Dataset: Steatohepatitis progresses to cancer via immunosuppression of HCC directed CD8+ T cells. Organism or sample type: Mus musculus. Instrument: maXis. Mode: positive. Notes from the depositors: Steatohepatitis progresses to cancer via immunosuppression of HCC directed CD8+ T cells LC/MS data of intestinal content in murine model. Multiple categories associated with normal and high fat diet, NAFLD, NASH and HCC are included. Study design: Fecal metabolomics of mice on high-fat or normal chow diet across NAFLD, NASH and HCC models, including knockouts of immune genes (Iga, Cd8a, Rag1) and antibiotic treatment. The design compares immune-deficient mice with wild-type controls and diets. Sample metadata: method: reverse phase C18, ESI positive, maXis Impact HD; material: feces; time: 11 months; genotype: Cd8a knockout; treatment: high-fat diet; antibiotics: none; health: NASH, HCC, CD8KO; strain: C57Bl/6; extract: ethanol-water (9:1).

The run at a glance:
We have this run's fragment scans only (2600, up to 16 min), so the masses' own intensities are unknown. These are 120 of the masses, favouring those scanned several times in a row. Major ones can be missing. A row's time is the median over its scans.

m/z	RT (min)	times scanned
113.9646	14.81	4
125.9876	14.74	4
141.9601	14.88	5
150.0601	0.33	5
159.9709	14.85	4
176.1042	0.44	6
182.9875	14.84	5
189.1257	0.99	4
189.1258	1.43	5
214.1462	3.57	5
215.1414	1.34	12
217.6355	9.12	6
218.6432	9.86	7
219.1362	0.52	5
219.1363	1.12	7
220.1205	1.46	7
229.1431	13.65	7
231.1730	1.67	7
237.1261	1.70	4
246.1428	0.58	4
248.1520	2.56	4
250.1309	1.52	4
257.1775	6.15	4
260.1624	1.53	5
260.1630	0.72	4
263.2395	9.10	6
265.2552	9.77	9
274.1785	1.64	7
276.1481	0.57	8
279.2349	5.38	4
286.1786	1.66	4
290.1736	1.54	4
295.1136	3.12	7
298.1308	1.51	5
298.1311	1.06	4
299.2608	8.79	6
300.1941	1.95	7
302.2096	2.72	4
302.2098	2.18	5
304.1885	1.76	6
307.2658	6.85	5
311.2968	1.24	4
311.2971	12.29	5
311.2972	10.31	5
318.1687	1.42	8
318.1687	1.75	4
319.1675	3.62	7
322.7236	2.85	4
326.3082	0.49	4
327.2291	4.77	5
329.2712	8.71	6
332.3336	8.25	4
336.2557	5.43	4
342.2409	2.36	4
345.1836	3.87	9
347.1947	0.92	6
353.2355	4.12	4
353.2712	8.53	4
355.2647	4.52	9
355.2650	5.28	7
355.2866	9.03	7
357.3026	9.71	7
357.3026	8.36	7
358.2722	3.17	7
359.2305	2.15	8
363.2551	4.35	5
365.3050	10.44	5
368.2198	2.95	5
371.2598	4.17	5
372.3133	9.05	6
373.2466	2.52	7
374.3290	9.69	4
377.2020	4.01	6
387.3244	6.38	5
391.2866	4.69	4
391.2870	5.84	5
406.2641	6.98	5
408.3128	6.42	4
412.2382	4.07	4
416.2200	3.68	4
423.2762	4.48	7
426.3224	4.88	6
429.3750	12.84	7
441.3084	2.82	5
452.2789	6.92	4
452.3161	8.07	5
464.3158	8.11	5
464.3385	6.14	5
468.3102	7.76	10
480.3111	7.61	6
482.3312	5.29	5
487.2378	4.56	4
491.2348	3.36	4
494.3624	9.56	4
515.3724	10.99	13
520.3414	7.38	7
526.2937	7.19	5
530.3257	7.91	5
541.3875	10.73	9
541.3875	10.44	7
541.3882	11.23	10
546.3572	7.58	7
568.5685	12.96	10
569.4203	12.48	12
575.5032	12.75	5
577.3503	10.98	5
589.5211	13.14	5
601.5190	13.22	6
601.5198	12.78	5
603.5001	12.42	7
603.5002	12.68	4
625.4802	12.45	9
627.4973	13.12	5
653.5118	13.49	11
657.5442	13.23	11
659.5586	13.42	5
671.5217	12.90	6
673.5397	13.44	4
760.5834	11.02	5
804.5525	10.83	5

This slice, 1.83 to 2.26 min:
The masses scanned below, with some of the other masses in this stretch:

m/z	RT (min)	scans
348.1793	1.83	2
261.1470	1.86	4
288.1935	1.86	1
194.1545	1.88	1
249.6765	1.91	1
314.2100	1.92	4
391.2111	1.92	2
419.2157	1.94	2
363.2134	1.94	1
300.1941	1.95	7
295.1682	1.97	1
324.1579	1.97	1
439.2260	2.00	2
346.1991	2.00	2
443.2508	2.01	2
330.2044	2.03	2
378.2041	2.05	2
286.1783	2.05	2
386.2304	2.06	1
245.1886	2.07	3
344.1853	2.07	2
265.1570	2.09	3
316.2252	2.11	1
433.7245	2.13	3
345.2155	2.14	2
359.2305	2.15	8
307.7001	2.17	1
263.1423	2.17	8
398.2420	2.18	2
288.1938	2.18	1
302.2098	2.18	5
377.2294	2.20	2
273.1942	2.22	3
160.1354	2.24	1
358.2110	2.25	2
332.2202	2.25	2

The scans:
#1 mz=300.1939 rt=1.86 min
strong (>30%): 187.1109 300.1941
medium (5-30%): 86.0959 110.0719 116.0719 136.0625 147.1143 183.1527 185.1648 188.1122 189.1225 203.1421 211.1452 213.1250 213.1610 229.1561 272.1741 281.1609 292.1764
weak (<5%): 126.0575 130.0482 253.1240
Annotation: Ion C14H26N3O4+, likely [M+H]+ of C14H25N3O4; structure open.
Annotated peaks: 300.1941 C14H26N3O4+ (precursor); 229.1561 C11H21N2O3+ (C3H5NO lost); 213.1610 C11H21N2O2+ (C3H5NO2 lost); 213.1250 C10H17N2O3+ (C4H9NO lost); 211.1452 C11H19N2O2+ (C3H7NO2 lost); 203.1421 C9H19N2O3+ (C5H7NO lost); 189.1225 C8H17N2O3+; 185.1648 C10H21N2O+; 147.1143 C6H15N2O2+; 136.0625 C4H10NO4+; 126.0575 C6H8NO2+; 116.0719 C5H10NO2+; 110.0719 C5H8N3+; 86.0959 C5H12N+

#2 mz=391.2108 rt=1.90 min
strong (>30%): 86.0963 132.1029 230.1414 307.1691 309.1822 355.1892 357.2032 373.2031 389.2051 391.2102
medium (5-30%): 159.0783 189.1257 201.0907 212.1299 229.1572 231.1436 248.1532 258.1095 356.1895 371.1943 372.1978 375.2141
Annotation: Ion C17H31N2O8+, likely [M+H]+ of C17H30N2O8; structure open. Class: Carboxylic acids and derivatives.
Annotated peaks: 373.2031 C17H29N2O7+ (H2O lost); 355.1892 C17H27N2O6+ (2 H2O lost); 309.1822 C16H25N2O4+; 307.1691 C16H23N2O4+; 230.1414 C11H20NO4+; 229.1572 C11H21N2O3+; 212.1299 C11H18NO3+; 201.0907 C13H13O2+; 189.1257 C8H17N2O3+; 159.0783 C6H11N2O3+; 132.1029 C6H14NO2+; 86.0963 C5H12N+

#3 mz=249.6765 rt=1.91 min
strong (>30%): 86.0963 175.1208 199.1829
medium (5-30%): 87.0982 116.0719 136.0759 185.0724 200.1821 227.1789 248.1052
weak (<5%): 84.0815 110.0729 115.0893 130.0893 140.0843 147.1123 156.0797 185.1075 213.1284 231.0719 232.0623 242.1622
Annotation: Unassigned.

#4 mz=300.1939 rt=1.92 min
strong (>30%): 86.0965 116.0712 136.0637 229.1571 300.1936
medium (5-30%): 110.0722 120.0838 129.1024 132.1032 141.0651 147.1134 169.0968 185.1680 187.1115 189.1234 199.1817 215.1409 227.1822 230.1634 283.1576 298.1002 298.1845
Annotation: Tentative composition C14H26N3O4+. This scan alone may not settle the call.
Structure candidates for C14H25N3O4 [M+H]+, most likely first: Leu-Ala-Pro, CC(C)CC(N)C(=O)NC(C)C(=O)N1CCCC1C(=O)O (0.14); Ile-Pro-Ala, CCC(C)C(N)C(=O)N1CCCC1C(=O)NC(C)C(=O)O (0.04); Ile-Ala-Pro, CCC(C)C(N)C(=O)NC(C)C(=O)N1CCCC1C(=O)O (0.04); Leu-Pro-Ala, CC(C)CC(N)C(=O)N1CCCC1C(=O)NC(C)C(=O)O (0.04); not listed (0.74)
Annotated peaks: 300.1936 C14H26N3O4+ (precursor); 229.1571 C11H21N2O3+ (C3H5NO lost); 215.1409 C10H19N2O3+ (C4H7NO lost); 199.1817 C11H23N2O+; 189.1234 C8H17N2O3+; 185.1680 C10H21N2O+; 169.0968 C8H13N2O2+; 147.1134 C6H15N2O2+; 141.0651 C6H9N2O2+; 132.1032 C6H14NO2+; 129.1024 C6H13N2O+; 116.0712 C5H10NO2+; 110.0722 C5H8N3+; 86.0965 C5H12N+

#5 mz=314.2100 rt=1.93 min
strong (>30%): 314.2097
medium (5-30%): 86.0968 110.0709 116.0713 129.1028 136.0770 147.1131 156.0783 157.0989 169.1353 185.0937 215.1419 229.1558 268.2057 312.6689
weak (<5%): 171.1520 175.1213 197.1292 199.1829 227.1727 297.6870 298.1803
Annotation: Ion C15H28N3O4+, likely [M+H]+ of C15H27N3O4; structure open.
Annotated peaks: 314.2097 C15H28N3O4+ (precursor); 298.1803 C14H24N3O4+ (CH4 lost); 268.2057 C14H26N3O2+ (CH2O2 lost); 229.1558 C11H21N2O3+ (C4H7NO lost); 215.1419 C10H19N2O3+ (C5H9NO lost); 199.1829 C11H23N2O+; 197.1292 C10H17N2O2+; 185.0937 C8H13N2O3+; 171.1520 C9H19N2O+; 169.1353 C9H17N2O+; 157.0989 C7H13N2O2+; 156.0783 C6H10N3O2+; 147.1131 C6H15N2O2+; 136.0770 C8H10NO+; 129.1028 C6H13N2O+; 116.0713 C5H10NO2+; 110.0709 C5H8N3+; 86.0968 C5H12N+

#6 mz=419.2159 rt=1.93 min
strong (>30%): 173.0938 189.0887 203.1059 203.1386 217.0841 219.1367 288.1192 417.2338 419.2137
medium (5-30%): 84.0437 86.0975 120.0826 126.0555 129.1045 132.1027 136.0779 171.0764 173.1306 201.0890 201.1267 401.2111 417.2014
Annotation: Tentative composition C17H31N4O8+.
Annotated peaks: 419.2137 C17H31N4O8+ (precursor); 288.1192 C11H18N3O6+; 217.0841 C8H13N2O5+; 203.1386 C9H19N2O3+; 201.0890 C8H13N2O4+; 189.0887 C7H13N2O4+; 173.1306 C8H17N2O2+; 173.0938 C7H13N2O3+; 171.0764 C7H11N2O3+; 136.0779 C8H10NO+; 132.1027 C6H14NO2+; 129.1045 C6H13N2O+; 126.0555 C6H8NO2+; 120.0826 C8H10N+; 86.0975 C5H12N+; 84.0437 C4H6NO+

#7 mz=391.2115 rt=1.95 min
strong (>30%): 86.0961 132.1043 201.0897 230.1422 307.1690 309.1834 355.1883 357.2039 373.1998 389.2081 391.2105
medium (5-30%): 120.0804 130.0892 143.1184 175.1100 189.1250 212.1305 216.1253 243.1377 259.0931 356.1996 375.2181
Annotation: Ion C17H31N2O8+, likely [M+H]+ of C17H30N2O8; structure open. This scan alone may not settle the call.
Structure candidates for C17H30N2O8 [M+H]+, most likely first: CC(C)CC(NCC(=O)C(O)C(O)C(O)CO)C(=O)N1CCCC1C(=O)O (in silico) (0.13); not listed (0.87)
Annotated peaks: 373.1998 C17H29N2O7+ (H2O lost); 355.1883 C17H27N2O6+ (2 H2O lost); 309.1834 C16H25N2O4+; 307.1690 C16H23N2O4+; 259.0931 C10H15N2O6+; 216.1253 C10H18NO4+; 212.1305 C11H18NO3+; 201.0897 C8H13N2O4+; 189.1250 C8H17N2O3+; 175.1100 C7H15N2O3+; 143.1184 C7H15N2O+; 132.1043 C6H14NO2+; 120.0804 C8H10N+; 86.0961 C5H12N+

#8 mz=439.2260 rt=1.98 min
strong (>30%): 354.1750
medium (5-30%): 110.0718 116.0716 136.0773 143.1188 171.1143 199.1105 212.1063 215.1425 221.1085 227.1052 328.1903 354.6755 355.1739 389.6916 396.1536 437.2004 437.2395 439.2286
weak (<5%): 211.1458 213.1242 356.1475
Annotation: Ranked ion formulas (unconfirmed): C25H31N2O5+ 0.08. Low-mass fragments fit 116.0716 C5H10NO2+.

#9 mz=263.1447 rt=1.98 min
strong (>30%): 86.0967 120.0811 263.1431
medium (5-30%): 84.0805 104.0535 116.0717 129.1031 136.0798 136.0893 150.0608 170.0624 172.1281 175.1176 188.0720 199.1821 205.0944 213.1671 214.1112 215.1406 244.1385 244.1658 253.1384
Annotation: Tentative composition C11H23N2O3S+. Class: Carboxylic acids and derivatives.
Annotated peaks: 263.1431 C11H23N2O3S+ (precursor); 215.1406 C10H19N2O3+ (CH4S lost); 199.1821 C11H23N2O+ (O2S lost); 175.1176 C9H19OS+ (C2H4N2O2 lost); 170.0624 C8H12NOS+; 150.0608 C5H12NO2S+; 136.0798 C5H14NOS+; 129.1031 C6H13N2O+; 120.0811 C8H10N+; 116.0717 C5H10NO2+; 104.0535 C4H10NS+; 86.0967 C5H12N+; 84.0805 C5H10N+

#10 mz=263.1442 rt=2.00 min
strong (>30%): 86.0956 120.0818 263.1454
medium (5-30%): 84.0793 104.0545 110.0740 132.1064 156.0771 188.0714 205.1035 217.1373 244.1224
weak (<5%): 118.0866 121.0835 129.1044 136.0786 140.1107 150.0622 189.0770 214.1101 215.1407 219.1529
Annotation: Ion C11H23N2O3S+, likely [M+H]+ of C11H22N2O3S; structure open. Class: Carboxylic acids and derivatives. This scan alone may not settle the call.
Structure candidates for C11H22N2O3S [M+H]+, most likely first: H-Ile-Met-OH, CCC(C)C(N)C(=O)NC(CCSC)C(=O)O (0.07); Leu-met, CSCCC(NC(=O)C(N)CC(C)C)C(=O)O (0.03); not listed (0.90)
Annotated peaks: 263.1454 C11H23N2O3S+ (precursor); 219.1529 C10H23N2OS+ (CO2 lost); 217.1373 C10H21N2OS+ (CH2O2 lost); 205.1035 C8H17N2O2S+ (C3H6O lost); 136.0786 C5H14NOS+; 120.0818 C8H10N+; 104.0545 C4H10NS+; 86.0956 C5H12N+; 84.0793 C5H10N+

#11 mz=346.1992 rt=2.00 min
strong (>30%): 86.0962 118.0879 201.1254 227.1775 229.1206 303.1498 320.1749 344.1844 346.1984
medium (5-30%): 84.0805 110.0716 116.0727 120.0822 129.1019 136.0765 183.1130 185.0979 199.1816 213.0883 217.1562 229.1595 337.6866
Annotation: Ion C15H28N3O6+, likely [M+H]+ of C15H27N3O6; structure open.
Annotated peaks: 346.1984 C15H28N3O6+ (precursor); 229.1206 C10H17N2O4+; 227.1775 C12H23N2O2+; 217.1562 C10H21N2O3+; 213.0883 C9H13N2O4+; 201.1254 C9H17N2O3+; 199.1816 C11H23N2O+; 185.0979 C13H13O+; 183.1130 C9H15N2O2+; 136.0765 C8H10NO+; 129.1019 C6H13N2O+; 120.0822 C8H10N+; 118.0879 C5H12NO2+; 116.0727 C5H10NO2+; 110.0716 C5H8N3+; 86.0962 C5H12N+; 84.0805 C5H10N+

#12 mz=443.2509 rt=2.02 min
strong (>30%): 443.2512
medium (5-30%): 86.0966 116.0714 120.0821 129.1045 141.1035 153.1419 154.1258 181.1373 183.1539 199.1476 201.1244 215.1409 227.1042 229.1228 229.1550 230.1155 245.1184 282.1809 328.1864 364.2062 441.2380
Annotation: Tentative composition C20H35N4O7+.
Annotated peaks: 443.2512 C20H35N4O7+ (precursor); 364.2062 C15H30N3O7+ (C5H5N lost); 328.1864 C15H26N3O5+; 282.1809 C14H24N3O3+; 230.1155 C9H16N3O4+; 229.1550 C11H21N2O3+; 229.1228 C15H17O2+; 227.1042 C10H15N2O4+; 215.1409 C10H19N2O3+; 201.1244 C9H17N2O3+; 141.1035 C7H13N2O+; 129.1045 C6H13N2O+; 120.0821 C8H10N+; 116.0714 C5H10NO2+; 86.0966 C5H12N+

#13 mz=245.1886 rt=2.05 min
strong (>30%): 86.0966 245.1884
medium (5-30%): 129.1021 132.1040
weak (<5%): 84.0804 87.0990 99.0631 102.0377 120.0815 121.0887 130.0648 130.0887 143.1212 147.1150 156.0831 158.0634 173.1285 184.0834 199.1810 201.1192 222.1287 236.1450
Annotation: [M+H]+ of C12H24N2O3; probably H-Ile-Leu-OH, CCC(C)C(N)C(=O)NC(CC(C)C)C(=O)O or a near isomer. Class: Carboxylic acids and derivatives.
Annotated peaks: 245.1884 C12H25N2O3+ (precursor); 147.1150 C6H15N2O2+ (C6H10O lost); 132.1040 C6H14NO2+; 129.1021 C6H13N2O+; 86.0966 C5H12N+; 84.0804 C5H10N+

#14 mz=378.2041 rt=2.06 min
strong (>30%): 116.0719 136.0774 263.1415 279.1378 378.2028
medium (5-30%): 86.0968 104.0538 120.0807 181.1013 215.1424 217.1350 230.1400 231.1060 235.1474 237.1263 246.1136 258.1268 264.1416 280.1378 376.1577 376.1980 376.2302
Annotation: Tentatively Tyr-Val-Pro, CC(C)C(NC(=O)C(N)Cc1ccc(O)cc1)C(=O)N1CCCC1C(=O)O or a related isomer (C19H27N3O5, [M+H]+). Class: Carboxylic acids and derivatives.
Structure candidates for C19H27N3O5 [M+H]+, most likely first: Tyr-Val-Pro, CC(C)C(NC(=O)C(N)Cc1ccc(O)cc1)C(=O)N1CCCC1C(=O)O (0.11); Val-Tyr-Pro, CC(C)C(N)C(=O)NC(Cc1ccc(O)cc1)C(=O)N1CCCC1C(=O)O (0.08); not listed (0.81)
Annotated peaks: 378.2028 C19H28N3O5+ (precursor); 280.1378 C18H18NO2+; 264.1416 C18H18NO+; 263.1415 C14H19N2O3+; 258.1268 C14H16N3O2+; 246.1136 C14H16NO3+; 230.1400 C11H20NO4+; 217.1350 C13H17N2O+; 181.1013 C14H13+; 136.0774 C8H10NO+; 120.0807 C8H10N+; 116.0719 C5H10NO2+; 86.0968 C5H12N+

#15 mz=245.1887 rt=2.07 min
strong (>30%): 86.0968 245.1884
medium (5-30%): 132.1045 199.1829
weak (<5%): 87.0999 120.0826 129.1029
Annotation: [M+H]+ of C12H24N2O3; probably H-Ile-Leu-OH, CCC(C)C(N)C(=O)NC(CC(C)C)C(=O)O or a near isomer. Class: Carboxylic acids and derivatives.
Annotated peaks: 245.1884 C12H25N2O3+ (precursor); 199.1829 C11H23N2O+ (CH2O2 lost); 132.1045 C6H14NO2+; 86.0968 C5H12N+

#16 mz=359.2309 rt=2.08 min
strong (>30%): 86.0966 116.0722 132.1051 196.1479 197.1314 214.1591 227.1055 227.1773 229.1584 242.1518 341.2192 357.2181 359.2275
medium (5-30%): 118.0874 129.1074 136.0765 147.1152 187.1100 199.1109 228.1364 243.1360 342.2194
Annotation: Tentative composition C16H31N4O5+. This scan alone may not settle the call.
Structure candidates for C16H30N4O5 [M+H]+, most likely first: Leu-Asn-Ile, CCC(C)C(NC(=O)C(CC(N)=O)NC(=O)C(N)CC(C)C)C(=O)O (0.10); Val-Gln-Leu, CC(C)CC(NC(=O)C(CCC(N)=O)NC(=O)C(N)C(C)C)C(=O)O (0.07); Val-Gln-Ile, CCC(C)C(NC(=O)C(CCC(N)=O)NC(=O)C(N)C(C)C)C(=O)O (0.07); not listed (0.76)
Annotated peaks: 359.2275 C16H31N4O5+ (precursor); 341.2192 C16H29N4O4+ (H2O lost); 243.1360 C11H19N2O4+; 242.1518 C11H20N3O3+; 228.1364 C10H18N3O3+; 227.1773 C12H23N2O2+; 227.1055 C10H15N2O4+; 214.1591 C15H20N+; 187.1100 C8H15N2O3+; 147.1152 C6H15N2O2+; 136.0765 C8H10NO+; 118.0874 C5H12NO2+; 116.0722 C5H10NO2+; 86.0966 C5H12N+

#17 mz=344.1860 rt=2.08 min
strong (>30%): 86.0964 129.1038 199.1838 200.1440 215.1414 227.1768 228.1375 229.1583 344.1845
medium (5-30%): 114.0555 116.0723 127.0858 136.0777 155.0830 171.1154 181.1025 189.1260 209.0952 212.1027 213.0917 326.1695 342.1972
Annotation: Tentative composition C15H26N3O6+. This scan alone may not settle the call.
Annotated peaks: 344.1845 C15H26N3O6+ (precursor); 326.1695 C15H24N3O5+ (H2O lost); 228.1375 C10H18N3O3+; 227.1768 C12H23N2O2+; 215.1414 C10H19N2O3+; 213.0917 C14H13O2+; 212.1027 C9H14N3O3+; 209.0952 C10H13N2O3+; 200.1440 C14H18N+; 199.1838 C11H23N2O+; 189.1260 C8H17N2O3+; 181.1025 C14H13+; 171.1154 C8H15N2O2+; 155.0830 C7H11N2O2+; 136.0777 C8H10NO+; 129.1038 C6H13N2O+; 127.0858 C6H11N2O+; 116.0723 C5H10NO2+; 114.0555 C5H8NO2+; 86.0964 C5H12N+

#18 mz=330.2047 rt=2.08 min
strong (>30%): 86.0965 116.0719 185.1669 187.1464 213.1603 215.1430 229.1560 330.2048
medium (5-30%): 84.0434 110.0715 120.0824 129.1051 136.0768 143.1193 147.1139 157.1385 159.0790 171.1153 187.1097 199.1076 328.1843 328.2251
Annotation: Tentative composition C15H28N3O5+. Class: Carboxylic acids and derivatives.
Structure candidates for C15H27N3O5 [M+H]+, most likely first: Thr-Leu-Pro, CC(C)CC(NC(=O)C(N)C(C)O)C(=O)N1CCCC1C(=O)O (0.15); Thr-Ile-Pro, CCC(C)C(NC(=O)C(N)C(C)O)C(=O)N1CCCC1C(=O)O (0.12); Ile-Thr-Pro, CCC(C)C(N)C(=O)NC(C(=O)N1CCCC1C(=O)O)C(C)O (0.09); Leu-Thr-Pro, CC(C)CC(N)C(=O)NC(C(=O)N1CCCC1C(=O)O)C(C)O (0.09); not listed (0.55)
Annotated peaks: 330.2048 C15H28N3O5+ (precursor); 229.1560 C11H21N2O3+; 213.1603 C11H21N2O2+; 199.1076 C9H15N2O3+; 187.1464 C9H19N2O2+; 187.1097 C8H15N2O3+; 185.1669 C10H21N2O+; 171.1153 C8H15N2O2+; 159.0790 C6H11N2O3+; 147.1139 C6H15N2O2+; 143.1193 C7H15N2O+; 136.0768 C8H10NO+; 120.0824 C8H10N+; 116.0719 C5H10NO2+; 110.0715 C5H8N3+; 86.0965 C5H12N+; 84.0434 C4H6NO+

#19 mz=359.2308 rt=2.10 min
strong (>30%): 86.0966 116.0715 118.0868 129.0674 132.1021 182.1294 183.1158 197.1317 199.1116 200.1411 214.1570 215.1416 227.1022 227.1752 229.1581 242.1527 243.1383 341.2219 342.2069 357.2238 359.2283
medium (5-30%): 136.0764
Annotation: Tentatively Gln-Val-Leu, CC(C)CC(NC(=O)C(NC(=O)C(N)CCC(N)=O)C(C)C)C(=O)O or a related isomer (C16H30N4O5, [M+H]+).
Annotated peaks: 342.2069 C16H28N3O5+ (NH3 lost); 341.2219 C16H29N4O4+ (H2O lost); 242.1527 C11H20N3O3+; 227.1752 C12H23N2O2+; 227.1022 C10H15N2O4+; 215.1416 C10H19N2O3+; 214.1570 C10H20N3O2+; 200.1411 C9H18N3O2+; 199.1116 C14H15O+; 182.1294 C9H16N3O+; 136.0764 C8H10NO+; 132.1021 C6H14NO2+; 129.0674 C5H9N2O2+; 118.0868 C5H12NO2+; 116.0715 C5H10NO2+; 86.0966 C5H12N+

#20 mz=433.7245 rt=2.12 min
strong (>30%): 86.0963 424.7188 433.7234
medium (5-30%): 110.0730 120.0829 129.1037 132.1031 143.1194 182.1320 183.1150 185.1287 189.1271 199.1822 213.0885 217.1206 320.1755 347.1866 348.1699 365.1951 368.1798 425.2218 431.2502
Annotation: Low-mass fragments fit 86.0963 C5H12N+. Often a marker: 86.0963 (leucine or isoleucine immonium); isomers are possible.

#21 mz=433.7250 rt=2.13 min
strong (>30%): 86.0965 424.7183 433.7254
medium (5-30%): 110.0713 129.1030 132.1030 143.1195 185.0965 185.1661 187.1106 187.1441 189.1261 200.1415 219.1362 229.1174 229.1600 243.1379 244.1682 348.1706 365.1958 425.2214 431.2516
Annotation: Low-mass fragments fit 86.0965 C5H12N+. Often a marker: 86.0965 (leucine or isoleucine immonium); isomers are possible.

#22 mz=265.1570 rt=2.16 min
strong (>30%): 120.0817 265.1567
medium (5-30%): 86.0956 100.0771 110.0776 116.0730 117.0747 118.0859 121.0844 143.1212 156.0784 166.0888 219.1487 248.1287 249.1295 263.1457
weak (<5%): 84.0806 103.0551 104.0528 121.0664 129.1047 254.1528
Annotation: Ion C14H21N2O3+, likely [M+H]+ of C14H20N2O3; structure open. Class: Carboxylic acids and derivatives.
Structure candidates for C14H20N2O3 [M+H]+, most likely first: 2-(5-aminopentanoylamino)-3-phenylpropanoic acid, NCCCCC(=O)NC(Cc1ccccc1)C(=O)O (0.22); 2-(4-aminopentanoylamino)-3-phenylpropanoic acid, CC(N)CCC(=O)NC(Cc1ccccc1)C(=O)O (0.05); Phenamide, CC(C)(N)CC(=O)NC(Cc1ccccc1)C(=O)O (0.03); not listed (0.70)
Annotated peaks: 265.1567 C14H21N2O3+ (precursor); 248.1287 C14H18NO3+ (NH3 lost); 219.1487 C13H19N2O+ (CH2O2 lost); 166.0888 C9H12NO2+ (C5H9NO lost); 129.1047 C6H13N2O+; 121.0664 C8H9O+; 120.0817 C8H10N+; 118.0859 C5H12NO2+; 116.0730 C5H10NO2+; 103.0551 C8H7+; 100.0771 C5H10NO+; 86.0956 C5H12N+; 84.0806 C5H10N+

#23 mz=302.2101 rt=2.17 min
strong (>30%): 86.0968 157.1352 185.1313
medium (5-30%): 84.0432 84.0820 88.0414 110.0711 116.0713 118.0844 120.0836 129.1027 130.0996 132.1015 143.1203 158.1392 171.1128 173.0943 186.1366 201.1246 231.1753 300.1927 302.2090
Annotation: Ion C14H28N3O4+, likely [M+H]+ of C14H27N3O4; structure open. This scan alone may not settle the call.
Structure candidates for C14H27N3O4 [M+H]+, most likely first: Ala-Leu-Val, CC(C)CC(NC(=O)C(C)N)C(=O)NC(C(=O)O)C(C)C (0.16); Ala-Ile-Val, CCC(C)C(NC(=O)C(C)N)C(=O)NC(C(=O)O)C(C)C (0.08); Ala-Val-Leu, CC(C)CC(NC(=O)C(NC(=O)C(C)N)C(C)C)C(=O)O (0.03); not listed (0.73)
Annotated peaks: 302.2090 C14H28N3O4+ (precursor); 201.1246 C9H17N2O3+; 185.1313 C9H17N2O2+; 173.0943 C7H13N2O3+; 171.1128 C8H15N2O2+; 157.1352 C8H17N2O+; 143.1203 C7H15N2O+; 132.1015 C6H14NO2+; 129.1027 C6H13N2O+; 116.0713 C5H10NO2+; 110.0711 C5H8N3+; 88.0414 C3H6NO2+; 86.0968 C5H12N+; 84.0820 C5H10N+; 84.0432 C4H6NO+

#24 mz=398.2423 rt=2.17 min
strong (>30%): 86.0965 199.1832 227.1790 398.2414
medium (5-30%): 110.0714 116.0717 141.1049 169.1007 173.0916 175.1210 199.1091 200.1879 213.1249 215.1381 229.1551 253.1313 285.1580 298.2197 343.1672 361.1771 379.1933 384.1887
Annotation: Low-mass fragments fit 141.1049 C7H13N2O+, 116.0717 C5H10NO2+, 86.0965 C5H12N+. Often a marker: 86.0965 (leucine or isoleucine immonium); isomers are possible.

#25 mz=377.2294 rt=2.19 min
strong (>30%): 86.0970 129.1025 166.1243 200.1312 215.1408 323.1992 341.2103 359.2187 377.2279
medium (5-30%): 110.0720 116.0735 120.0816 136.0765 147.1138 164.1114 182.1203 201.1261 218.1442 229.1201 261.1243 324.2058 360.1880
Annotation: Ion C17H33N2O7+, likely [M+H]+ of C17H32N2O7; structure open.
Annotated peaks: 377.2279 C17H33N2O7+ (precursor); 359.2187 C17H31N2O6+ (H2O lost); 341.2103 C17H29N2O5+ (2 H2O lost); 323.1992 C17H27N2O4+ (3 H2O lost); 261.1243 C14H17N2O3+; 229.1201 C10H17N2O4+; 215.1408 C10H19N2O3+; 201.1261 C9H17N2O3+; 200.1312 C10H18NO3+; 182.1203 C10H16NO2+; 166.1243 C10H16NO+; 147.1138 C6H15N2O2+; 136.0765 C8H10NO+; 129.1025 C6H13N2O+; 120.0816 C8H10N+; 86.0970 C5H12N+

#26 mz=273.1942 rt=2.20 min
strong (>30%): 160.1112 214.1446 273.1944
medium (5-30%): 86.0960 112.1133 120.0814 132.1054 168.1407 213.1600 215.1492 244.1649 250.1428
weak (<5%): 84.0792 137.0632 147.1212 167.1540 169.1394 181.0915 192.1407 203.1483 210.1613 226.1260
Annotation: Ion C12H25N4O3+, likely [M+H]+ of C12H24N4O3; structure open. Class: Carboxylic acids and derivatives. This scan alone may not settle the call.
Structure candidates for C12H24N4O3 [M+H]+, most likely first: CCC(C)C(NC(=O)CCCCNC(=N)N)C(=O)O (in silico) (0.11); CC(C)CC(NC(=O)CCCCNC(=N)N)C(=O)O (in silico) (0.07); not listed (0.82)
Annotated peaks: 273.1944 C12H25N4O3+ (precursor); 244.1649 C11H22N3O3+ (CH3N lost); 214.1446 C11H20NO3+ (CH5N3 lost); 213.1600 C11H21N2O2+ (CH4N2O lost); 210.1613 C11H20N3O+ (CH5NO2 lost); 168.1407 C10H18NO+; 167.1540 C10H19N2+; 160.1112 C11H14N+; 120.0814 C8H10N+; 112.1133 C7H14N+; 86.0960 C5H12N+

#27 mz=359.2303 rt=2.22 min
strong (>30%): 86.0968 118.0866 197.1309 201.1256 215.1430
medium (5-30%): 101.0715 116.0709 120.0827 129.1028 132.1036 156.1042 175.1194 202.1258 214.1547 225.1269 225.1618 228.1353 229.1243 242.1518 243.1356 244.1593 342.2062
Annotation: Ranked ion formulas (unconfirmed): C16H31N4O5+ 0.74. If right, neutral C16H30N4O5, [M+H]+. If C16H31N4O5+: assigned ions: 342.2062 C16H28N3O5+, 243.1356 C11H19N2O4+, 242.1518 C11H20N3O3+, 228.1353 C10H18N3O3+, 225.1618 C12H21N2O2+, 214.1547 C10H20N3O2+, 202.1258 C13H16NO+, 201.1256 C9H17N2O3+, 197.1309 C10H17N2O2+, 175.1194 C6H15N4O2+, 156.1042 C8H14NO2+, 132.1036 C6H14NO2+, 129.1028 C6H13N2O+, 120.0827 C8H10N+, 118.0866 C5H12NO2+, 116.0709 C5H10NO2+, 101.0715 C4H9N2O+, 86.0968 C5H12N+. Precursor loses NH3 to 342.2062.

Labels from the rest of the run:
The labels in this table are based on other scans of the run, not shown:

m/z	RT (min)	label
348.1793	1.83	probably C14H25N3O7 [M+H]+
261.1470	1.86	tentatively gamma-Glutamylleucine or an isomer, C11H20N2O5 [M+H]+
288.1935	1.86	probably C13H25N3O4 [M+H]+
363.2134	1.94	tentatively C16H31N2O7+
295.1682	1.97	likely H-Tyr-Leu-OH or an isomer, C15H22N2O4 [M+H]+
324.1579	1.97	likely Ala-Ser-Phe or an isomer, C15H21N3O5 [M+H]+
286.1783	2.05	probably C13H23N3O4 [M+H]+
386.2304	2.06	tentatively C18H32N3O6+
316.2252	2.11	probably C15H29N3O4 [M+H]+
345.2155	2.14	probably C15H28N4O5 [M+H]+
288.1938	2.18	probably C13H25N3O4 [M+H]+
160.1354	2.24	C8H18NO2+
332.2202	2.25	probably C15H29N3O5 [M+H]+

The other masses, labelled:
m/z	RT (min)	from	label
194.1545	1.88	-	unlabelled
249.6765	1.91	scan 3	unlabelled
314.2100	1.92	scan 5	probably C15H27N3O4 [M+H]+
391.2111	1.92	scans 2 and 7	probably C17H30N2O8 [M+H]+
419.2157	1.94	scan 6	tentatively C17H31N4O8+
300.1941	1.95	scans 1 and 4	probably C14H25N3O4 [M+H]+
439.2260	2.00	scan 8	unlabelled
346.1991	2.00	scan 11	probably C15H27N3O6 [M+H]+
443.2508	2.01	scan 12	tentatively C20H35N4O7+
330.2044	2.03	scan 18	tentatively C15H28N3O5+
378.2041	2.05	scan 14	tentatively Tyr-Val-Pro or an isomer, C19H27N3O5 [M+H]+
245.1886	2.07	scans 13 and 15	likely H-Ile-Leu-OH or an isomer, C12H24N2O3 [M+H]+
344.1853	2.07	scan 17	tentatively C15H26N3O6+
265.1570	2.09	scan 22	probably C14H20N2O3 [M+H]+
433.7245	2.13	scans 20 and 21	unlabelled
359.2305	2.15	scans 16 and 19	tentatively Gln-Val-Leu or an isomer, C16H30N4O5 [M+H]+
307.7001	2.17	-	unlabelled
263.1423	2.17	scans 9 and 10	probably C11H22N2O3S [M+H]+
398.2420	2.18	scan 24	unlabelled
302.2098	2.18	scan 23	probably C14H27N3O4 [M+H]+
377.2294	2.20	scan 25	probably C17H32N2O7 [M+H]+
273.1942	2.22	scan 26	probably C12H24N4O3 [M+H]+
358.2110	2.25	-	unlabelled